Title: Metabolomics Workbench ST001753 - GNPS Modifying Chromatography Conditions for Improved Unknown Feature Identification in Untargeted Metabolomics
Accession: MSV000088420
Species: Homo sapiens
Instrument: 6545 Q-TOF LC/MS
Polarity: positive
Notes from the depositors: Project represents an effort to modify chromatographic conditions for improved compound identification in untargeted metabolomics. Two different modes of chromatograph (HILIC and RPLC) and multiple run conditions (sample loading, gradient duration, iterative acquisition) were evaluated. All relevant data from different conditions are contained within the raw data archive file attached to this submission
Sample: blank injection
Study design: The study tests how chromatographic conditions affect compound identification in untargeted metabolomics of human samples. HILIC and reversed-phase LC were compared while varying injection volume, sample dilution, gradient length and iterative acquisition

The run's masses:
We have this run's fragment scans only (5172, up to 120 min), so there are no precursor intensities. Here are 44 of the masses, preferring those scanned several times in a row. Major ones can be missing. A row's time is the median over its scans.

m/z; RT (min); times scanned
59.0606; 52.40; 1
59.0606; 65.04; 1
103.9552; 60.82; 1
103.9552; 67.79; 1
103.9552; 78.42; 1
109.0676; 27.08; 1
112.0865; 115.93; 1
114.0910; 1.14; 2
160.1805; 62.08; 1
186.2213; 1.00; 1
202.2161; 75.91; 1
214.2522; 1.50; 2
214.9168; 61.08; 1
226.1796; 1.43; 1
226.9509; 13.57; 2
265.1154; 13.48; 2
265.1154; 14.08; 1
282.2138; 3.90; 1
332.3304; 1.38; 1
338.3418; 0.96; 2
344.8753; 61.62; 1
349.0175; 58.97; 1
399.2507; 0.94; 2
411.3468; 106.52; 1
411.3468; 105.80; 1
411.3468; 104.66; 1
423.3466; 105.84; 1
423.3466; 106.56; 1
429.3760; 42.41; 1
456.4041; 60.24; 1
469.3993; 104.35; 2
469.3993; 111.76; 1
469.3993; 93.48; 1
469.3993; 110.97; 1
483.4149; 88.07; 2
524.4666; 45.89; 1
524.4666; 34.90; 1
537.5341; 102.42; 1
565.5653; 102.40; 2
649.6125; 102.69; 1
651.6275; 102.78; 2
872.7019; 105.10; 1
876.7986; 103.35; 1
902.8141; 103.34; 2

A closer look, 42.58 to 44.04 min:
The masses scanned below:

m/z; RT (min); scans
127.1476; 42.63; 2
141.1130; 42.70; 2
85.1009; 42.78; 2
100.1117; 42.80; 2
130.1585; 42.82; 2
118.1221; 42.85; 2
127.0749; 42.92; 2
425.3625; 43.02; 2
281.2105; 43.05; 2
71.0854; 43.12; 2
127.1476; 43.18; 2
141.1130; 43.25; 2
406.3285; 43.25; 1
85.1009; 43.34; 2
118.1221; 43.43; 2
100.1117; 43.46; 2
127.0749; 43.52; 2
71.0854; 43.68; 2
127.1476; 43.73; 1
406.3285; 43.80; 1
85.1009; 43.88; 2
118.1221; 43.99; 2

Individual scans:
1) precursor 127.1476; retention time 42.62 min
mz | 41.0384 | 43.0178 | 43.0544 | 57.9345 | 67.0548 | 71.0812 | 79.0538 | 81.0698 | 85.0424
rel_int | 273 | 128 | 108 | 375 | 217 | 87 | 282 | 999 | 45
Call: Composition C9H19+; not identified further. Much of the strong signal is not assigned to this ion.

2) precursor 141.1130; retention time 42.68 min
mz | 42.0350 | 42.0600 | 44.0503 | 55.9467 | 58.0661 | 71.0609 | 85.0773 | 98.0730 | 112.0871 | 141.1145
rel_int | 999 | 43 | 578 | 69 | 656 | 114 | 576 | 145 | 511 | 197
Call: Ion formula probably C6H13N4+. Another ion of the same compound would help confirm this.
Peaks: m/z 141.1145 C6H13N4+ precursor; m/z 112.0871 C5H10N3+ (loss of CH3N); m/z 71.0609 C3H7N2+ (loss of C3H6N2); m/z 58.0661 C3H8N+ (loss of C3H5N3); m/z 44.0503 C2H6N+ (loss of C4H7N3)

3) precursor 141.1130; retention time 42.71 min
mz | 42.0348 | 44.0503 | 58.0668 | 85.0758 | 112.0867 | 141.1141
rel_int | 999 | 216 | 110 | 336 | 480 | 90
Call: Neutral formula C6H12N4 ([M+H]+); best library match Methenamine, SMILES C1N2CN3CN1CN(C2)C3. Compound class: Triazinanes.
Peaks: m/z 141.1141 C6H13N4+ precursor; m/z 112.0867 C5H10N3+ (loss of CH3N); m/z 85.0758 C4H9N2+ (loss of C2H4N2); m/z 44.0503 C2H6N+ (loss of C4H7N3); m/z 42.0348 C2H4N+ (loss of C4H9N3)

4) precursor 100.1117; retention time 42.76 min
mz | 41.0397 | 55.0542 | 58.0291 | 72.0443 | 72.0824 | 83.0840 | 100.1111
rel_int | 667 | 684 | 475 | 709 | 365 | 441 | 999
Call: Composition C6H14N+; not identified further.

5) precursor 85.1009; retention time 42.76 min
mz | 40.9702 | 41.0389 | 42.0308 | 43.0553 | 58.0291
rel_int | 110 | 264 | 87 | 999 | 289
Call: Composition C6H13+; not identified further.
Peaks: m/z 43.0553 C3H7+ (loss of C3H6); m/z 41.0389 C3H5+ (loss of C3H8)

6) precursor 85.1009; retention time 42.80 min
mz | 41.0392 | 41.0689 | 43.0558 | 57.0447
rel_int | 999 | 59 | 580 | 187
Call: Composition C6H13+; not identified further. Another ion of the same compound would help confirm this.
Peaks: m/z 41.0392 C3H5+ (loss of C3H8)

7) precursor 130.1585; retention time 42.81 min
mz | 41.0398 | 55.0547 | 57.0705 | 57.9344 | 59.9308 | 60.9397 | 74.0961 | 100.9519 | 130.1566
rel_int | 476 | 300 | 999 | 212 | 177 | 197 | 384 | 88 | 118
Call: Ion formula probably C8H20N+. The call may need more than this one scan.
Peaks: m/z 74.0961 C4H12N+ (loss of C4H8); m/z 57.0705 C4H9+ (loss of C4H11N); m/z 55.0547 C4H7+

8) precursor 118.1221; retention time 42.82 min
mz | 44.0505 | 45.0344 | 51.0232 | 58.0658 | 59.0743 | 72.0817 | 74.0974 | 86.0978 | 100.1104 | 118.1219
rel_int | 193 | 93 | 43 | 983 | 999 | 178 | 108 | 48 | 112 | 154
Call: Likely N,N-Diethylethanolamine, CCN(CC)CCO (C6H15NO, [M+H]+). Class: Organonitrogen compounds.
Peaks: m/z 118.1219 C6H16NO+ precursor; m/z 74.0974 C4H12N+ (loss of C2H4O); m/z 72.0817 C4H10N+ (loss of C2H6O); m/z 58.0658 C3H8N+ (loss of C3H8O); m/z 45.0344 C2H5O+ (loss of C4H11N); m/z 44.0505 C2H6N+ (loss of C4H10O)
Chance of each structure for C6H15NO [M+H]+: N,N-Diethylethanolamine, CCN(CC)CCO: 0.80; other: 0.20

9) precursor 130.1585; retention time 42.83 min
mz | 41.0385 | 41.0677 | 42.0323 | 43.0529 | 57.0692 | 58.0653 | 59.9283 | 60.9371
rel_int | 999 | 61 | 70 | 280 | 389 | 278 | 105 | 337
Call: Ion formula probably C8H20N+. The call may need more than this one scan.
Peaks: m/z 58.0653 C3H8N+ (loss of C5H12); m/z 57.0692 C4H9+ (loss of C4H11N); m/z 41.0385 C3H5+

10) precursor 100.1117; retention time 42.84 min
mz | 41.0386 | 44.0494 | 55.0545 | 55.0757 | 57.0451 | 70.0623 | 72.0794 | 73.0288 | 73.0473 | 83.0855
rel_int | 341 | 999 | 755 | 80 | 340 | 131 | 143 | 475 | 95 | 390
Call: Ion C6H14N+, likely [M+H]+ of C6H13N; structure open.
Peaks: m/z 83.0855 C6H11+ (loss of NH3); m/z 55.0545 C4H7+ (loss of C2H7N); m/z 44.0494 C2H6N+ (loss of C4H8); m/z 41.0386 C3H5+ (loss of C3H9N)

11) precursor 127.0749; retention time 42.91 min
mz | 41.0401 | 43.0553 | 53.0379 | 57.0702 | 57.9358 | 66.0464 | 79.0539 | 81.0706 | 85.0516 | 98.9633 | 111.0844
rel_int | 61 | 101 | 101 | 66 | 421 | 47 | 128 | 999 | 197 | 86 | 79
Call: Ion C7H11O2+, likely [M+H]+ of C7H10O2; structure open.
Peaks: m/z 81.0706 C6H9+ (loss of CH2O2); m/z 79.0539 C6H7+ (loss of CH4O2); m/z 57.0702 C4H9+ (loss of C3H2O2); m/z 53.0379 C4H5+ (loss of C3H6O2); m/z 43.0553 C3H7+ (loss of C4H4O2)

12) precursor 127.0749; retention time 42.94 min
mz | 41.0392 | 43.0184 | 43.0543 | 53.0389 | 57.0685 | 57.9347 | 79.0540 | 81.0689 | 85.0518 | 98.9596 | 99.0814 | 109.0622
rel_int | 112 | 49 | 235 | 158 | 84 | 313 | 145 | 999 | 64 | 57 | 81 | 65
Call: Ion C7H11O2+, likely [M+H]+ of C7H10O2; structure open.
Peaks: m/z 99.0814 C6H11O+ (loss of CO); m/z 81.0689 C6H9+ (loss of CH2O2); m/z 79.0540 C6H7+ (loss of CH4O2); m/z 53.0389 C4H5+ (loss of C3H6O2); m/z 43.0543 C3H7+ (loss of C4H4O2); m/z 43.0184 C2H3O+ (loss of C5H8O); m/z 41.0392 C3H5+ (loss of C4H6O2)

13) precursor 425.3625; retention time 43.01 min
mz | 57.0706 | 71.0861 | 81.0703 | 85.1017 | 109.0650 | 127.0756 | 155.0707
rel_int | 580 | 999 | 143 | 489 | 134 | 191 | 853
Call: Putatively DINCH (C26H48O4, [M+H]+): CC(C)CCCCCCOC(=O)C1CCCCC1C(=O)OCCCCCCC(C)C.
Peaks: m/z 155.0707 C8H11O3+; m/z 127.0756 C7H11O2+; m/z 109.0650 C7H9O+; m/z 85.1017 C6H13+ (piece *CCCC(C)C); m/z 81.0703 C6H9+; m/z 71.0861 C5H11+ (piece *CCC(C)C); m/z 57.0706 C4H9+ (piece *CC(C)C)

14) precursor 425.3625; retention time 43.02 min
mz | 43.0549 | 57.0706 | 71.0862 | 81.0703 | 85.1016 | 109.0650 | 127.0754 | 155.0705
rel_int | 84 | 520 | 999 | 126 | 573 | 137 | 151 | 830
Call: Putatively DINCH (C26H48O4, [M+H]+): CC(C)CCCCCCOC(=O)C1CCCCC1C(=O)OCCCCCCC(C)C.
Peaks: m/z 155.0705 C8H11O3+; m/z 127.0754 C7H11O2+; m/z 109.0650 C7H9O+; m/z 85.1016 C6H13+ (piece *CCCC(C)C); m/z 81.0703 C6H9+; m/z 71.0862 C5H11+ (piece *CCC(C)C); m/z 57.0706 C4H9+ (piece *CC(C)C)

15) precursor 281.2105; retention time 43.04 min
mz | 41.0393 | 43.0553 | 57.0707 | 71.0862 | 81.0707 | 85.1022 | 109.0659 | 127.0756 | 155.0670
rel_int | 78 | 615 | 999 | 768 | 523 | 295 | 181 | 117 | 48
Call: Composition C17H29O3+; not identified further.
Peaks: m/z 127.0756 C7H11O2+; m/z 109.0659 C7H9O+; m/z 85.1022 C6H13+; m/z 81.0707 C6H9+; m/z 71.0862 C5H11+; m/z 57.0707 C4H9+; m/z 43.0553 C3H7+; m/z 41.0393 C3H5+

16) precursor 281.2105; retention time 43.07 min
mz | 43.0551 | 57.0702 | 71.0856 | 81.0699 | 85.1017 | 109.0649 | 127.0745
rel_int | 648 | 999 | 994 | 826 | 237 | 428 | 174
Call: Composition C17H29O3+; not identified further.
Peaks: m/z 127.0745 C7H11O2+; m/z 109.0649 C7H9O+; m/z 85.1017 C6H13+; m/z 81.0699 C6H9+; m/z 71.0856 C5H11+; m/z 57.0702 C4H9+; m/z 43.0551 C3H7+

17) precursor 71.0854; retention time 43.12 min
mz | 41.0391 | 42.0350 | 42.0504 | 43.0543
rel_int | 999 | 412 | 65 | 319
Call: Composition C5H11+; not identified further.
Peaks: m/z 43.0543 C3H7+ (loss of C2H4); m/z 41.0391 C3H5+ (loss of C2H6)

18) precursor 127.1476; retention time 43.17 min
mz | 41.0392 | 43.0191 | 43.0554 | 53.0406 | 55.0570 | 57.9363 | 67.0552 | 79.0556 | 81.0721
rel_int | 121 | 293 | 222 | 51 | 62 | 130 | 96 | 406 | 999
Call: Ion formula probably C9H19+. The call may need more than this one scan. Much of the strong signal is not assigned to this ion.

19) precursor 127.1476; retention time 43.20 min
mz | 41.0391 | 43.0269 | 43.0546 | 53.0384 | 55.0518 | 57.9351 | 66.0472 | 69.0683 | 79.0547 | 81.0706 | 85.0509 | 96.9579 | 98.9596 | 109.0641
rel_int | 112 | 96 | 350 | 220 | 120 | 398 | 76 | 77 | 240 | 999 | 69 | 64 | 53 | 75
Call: Composition C9H19+; not identified further. Much of the strong signal is not assigned to this ion.

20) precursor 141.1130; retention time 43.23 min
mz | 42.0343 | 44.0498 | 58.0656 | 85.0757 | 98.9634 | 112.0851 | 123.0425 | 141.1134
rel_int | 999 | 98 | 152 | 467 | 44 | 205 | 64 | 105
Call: [M+H]+, C6H12N4, C1N2CN3CN1CN(C2)C3, Methenamine [level 2]. Compound class: Triazinanes.
Peaks: m/z 141.1134 C6H13N4+ precursor; m/z 85.0757 C4H9N2+ (loss of C2H4N2); m/z 58.0656 C3H8N+ (loss of C3H5N3); m/z 44.0498 C2H6N+ (loss of C4H7N3); m/z 42.0343 C2H4N+ (loss of C4H9N3)

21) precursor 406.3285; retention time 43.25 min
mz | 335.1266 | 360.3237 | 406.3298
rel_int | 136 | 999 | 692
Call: Neutral losses: CH2O2 to 360.3237. Tentative formulas, best first: C20H44N3O5+, score 0.13.

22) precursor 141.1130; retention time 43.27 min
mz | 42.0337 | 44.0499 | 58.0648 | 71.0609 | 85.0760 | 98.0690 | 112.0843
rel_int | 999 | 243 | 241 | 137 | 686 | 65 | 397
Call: Level 2: Methenamine | C6H12N4 | [M+H]+ | C1N2CN3CN1CN(C2)C3. Compound class: Triazinanes.
Peaks: m/z 85.0760 C4H9N2+ (loss of C2H4N2); m/z 71.0609 C3H7N2+ (loss of C3H6N2); m/z 58.0648 C3H8N+ (loss of C3H5N3); m/z 44.0499 C2H6N+ (loss of C4H7N3); m/z 42.0337 C2H4N+ (loss of C4H9N3)

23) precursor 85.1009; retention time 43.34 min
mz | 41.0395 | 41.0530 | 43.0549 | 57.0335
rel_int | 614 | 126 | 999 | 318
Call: Composition C6H13+; not identified further.
Peaks: m/z 43.0549 C3H7+ (loss of C3H6); m/z 41.0395 C3H5+ (loss of C3H8)

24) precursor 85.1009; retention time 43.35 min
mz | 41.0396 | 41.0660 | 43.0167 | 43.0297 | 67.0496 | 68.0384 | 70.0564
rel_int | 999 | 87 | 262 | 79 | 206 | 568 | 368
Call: Composition C6H13+; not identified further. This scan alone may not settle the call. Much of the strong signal is not assigned to this ion.

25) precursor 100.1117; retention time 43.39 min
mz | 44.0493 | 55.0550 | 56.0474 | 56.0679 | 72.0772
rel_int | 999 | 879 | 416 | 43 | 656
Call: Ion C6H14N+, likely [M+H]+ of C6H13N; structure open.
Peaks: m/z 55.0550 C4H7+ (loss of C2H7N); m/z 44.0493 C2H6N+ (loss of C4H8)

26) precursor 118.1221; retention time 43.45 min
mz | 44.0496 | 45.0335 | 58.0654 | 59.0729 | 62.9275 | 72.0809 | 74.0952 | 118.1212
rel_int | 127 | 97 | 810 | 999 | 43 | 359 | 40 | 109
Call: Likely N,N-Diethylethanolamine, CCN(CC)CCO (C6H15NO, [M+H]+). Class: Organonitrogen compounds.
Peaks: m/z 72.0809 C4H10N+ (loss of C2H6O); m/z 58.0654 C3H8N+ (loss of C3H8O); m/z 45.0335 C2H5O+ (loss of C4H11N); m/z 44.0496 C2H6N+ (loss of C4H10O)
Chance of each structure for C6H15NO [M+H]+: N,N-Diethylethanolamine, CCN(CC)CCO: 0.80; other: 0.20

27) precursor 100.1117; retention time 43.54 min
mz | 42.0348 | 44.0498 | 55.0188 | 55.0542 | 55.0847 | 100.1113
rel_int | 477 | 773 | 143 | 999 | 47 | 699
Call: Composition C6H14N+; not identified further.
Peaks: m/z 100.1113 C6H14N+ precursor; m/z 55.0542 C4H7+ (loss of C2H7N); m/z 44.0498 C2H6N+ (loss of C4H8); m/z 42.0348 C2H4N+ (loss of C4H10)

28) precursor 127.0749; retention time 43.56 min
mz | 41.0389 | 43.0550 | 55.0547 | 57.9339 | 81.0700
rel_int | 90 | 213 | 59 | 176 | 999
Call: Ion C7H11O2+, likely [M+H]+ of C7H10O2; structure open.
Peaks: m/z 81.0700 C6H9+ (loss of CH2O2); m/z 55.0547 C4H7+ (loss of C3H4O2); m/z 43.0550 C3H7+ (loss of C4H4O2); m/z 41.0389 C3H5+ (loss of C4H6O2)

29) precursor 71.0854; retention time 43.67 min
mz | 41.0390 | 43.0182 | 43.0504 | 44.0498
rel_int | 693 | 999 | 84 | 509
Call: Composition C5H11+; not identified further. This scan alone may not settle the call. Much of the strong signal is not assigned to this ion.

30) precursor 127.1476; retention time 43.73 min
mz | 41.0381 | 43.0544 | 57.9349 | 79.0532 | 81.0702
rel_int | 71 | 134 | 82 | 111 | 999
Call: Composition C9H19+; not identified further. Much of the strong signal is not assigned to this ion.

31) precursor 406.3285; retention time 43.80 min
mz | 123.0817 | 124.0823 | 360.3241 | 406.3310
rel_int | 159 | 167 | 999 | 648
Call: Neutral losses: CH2O2 to 360.3241. Tentative formulas, best first: C25H44NO3+, score 0.38.

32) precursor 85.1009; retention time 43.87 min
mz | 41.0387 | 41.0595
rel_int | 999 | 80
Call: Composition C6H13+; not identified further.
Peaks: m/z 41.0387 C3H5+ (loss of C3H8)

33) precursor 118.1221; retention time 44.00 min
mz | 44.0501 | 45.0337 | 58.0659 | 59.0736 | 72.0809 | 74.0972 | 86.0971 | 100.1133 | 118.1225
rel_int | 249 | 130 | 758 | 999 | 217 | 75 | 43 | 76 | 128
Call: Likely N,N-Diethylethanolamine, CCN(CC)CCO (C6H15NO, [M+H]+). Class: Organonitrogen compounds.
Peaks: m/z 118.1225 C6H16NO+ precursor; m/z 100.1133 C6H14N+ (loss of H2O); m/z 86.0971 C5H12N+ (loss of CH4O); m/z 74.0972 C4H12N+ (loss of C2H4O); m/z 72.0809 C4H10N+ (loss of C2H6O); m/z 58.0659 C3H8N+ (loss of C3H8O); m/z 45.0337 C2H5O+ (loss of C4H11N); m/z 44.0501 C2H6N+ (loss of C4H10O)
Chance of each structure for C6H15NO [M+H]+: N,N-Diethylethanolamine, CCN(CC)CCO: 0.80; other: 0.20

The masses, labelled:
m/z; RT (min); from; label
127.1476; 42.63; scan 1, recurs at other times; probably C9H19+ (the spectrum may be mixed) (perhaps background, or a peak's tail)
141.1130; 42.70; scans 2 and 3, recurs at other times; putatively Methenamine, C6H12N4 [M+H]+, usually a lab contaminant (perhaps background, or a peak's tail)
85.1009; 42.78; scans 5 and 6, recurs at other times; C6H13+ (perhaps background, or a peak's tail)
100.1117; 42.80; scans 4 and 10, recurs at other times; probably C6H13N [M+H]+ (perhaps background, or a peak's tail)
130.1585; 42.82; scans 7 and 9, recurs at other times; tentatively C8H20N+ (perhaps background, or a peak's tail)
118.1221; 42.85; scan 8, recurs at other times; likely N,N-Diethylethanolamine, C6H15NO [M+H]+, usually a lab contaminant (perhaps background, or a peak's tail)
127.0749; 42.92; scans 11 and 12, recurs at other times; probably C7H10O2 [M+H]+ (perhaps background, or a peak's tail)
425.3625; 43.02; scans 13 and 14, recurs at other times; putatively DINCH, C26H48O4 [M+H]+, usually a lab contaminant (perhaps background, or a peak's tail)
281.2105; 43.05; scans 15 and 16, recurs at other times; C17H29O3+ (perhaps background, or a peak's tail)
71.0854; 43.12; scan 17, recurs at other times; C5H11+ (perhaps background, or a peak's tail)
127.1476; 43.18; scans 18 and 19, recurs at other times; tentatively C9H19+ (the spectrum may be mixed) (perhaps background, or a peak's tail)
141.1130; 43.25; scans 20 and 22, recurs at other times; putatively Methenamine, C6H12N4 [M+H]+, usually a lab contaminant (perhaps background, or a peak's tail)
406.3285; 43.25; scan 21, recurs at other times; no label (perhaps background, or a peak's tail)
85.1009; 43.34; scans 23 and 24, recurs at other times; C6H13+ (perhaps background, or a peak's tail)
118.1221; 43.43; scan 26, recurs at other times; likely N,N-Diethylethanolamine, C6H15NO [M+H]+, usually a lab contaminant (perhaps background, or a peak's tail)
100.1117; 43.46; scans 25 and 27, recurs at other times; probably C6H13N [M+H]+ (perhaps background, or a peak's tail)
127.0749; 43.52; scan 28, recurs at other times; probably C7H10O2 [M+H]+ (perhaps background, or a peak's tail)
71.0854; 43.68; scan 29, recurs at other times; probably C5H11+ (the spectrum may be mixed) (perhaps background, or a peak's tail)
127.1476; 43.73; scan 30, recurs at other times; probably C9H19+ (the spectrum may be mixed) (perhaps background, or a peak's tail)
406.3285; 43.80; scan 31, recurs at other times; no label (perhaps background, or a peak's tail)
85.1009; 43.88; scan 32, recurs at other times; C6H13+ (perhaps background, or a peak's tail)
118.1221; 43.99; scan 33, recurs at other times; likely N,N-Diethylethanolamine, C6H15NO [M+H]+, usually a lab contaminant (perhaps background, or a peak's tail)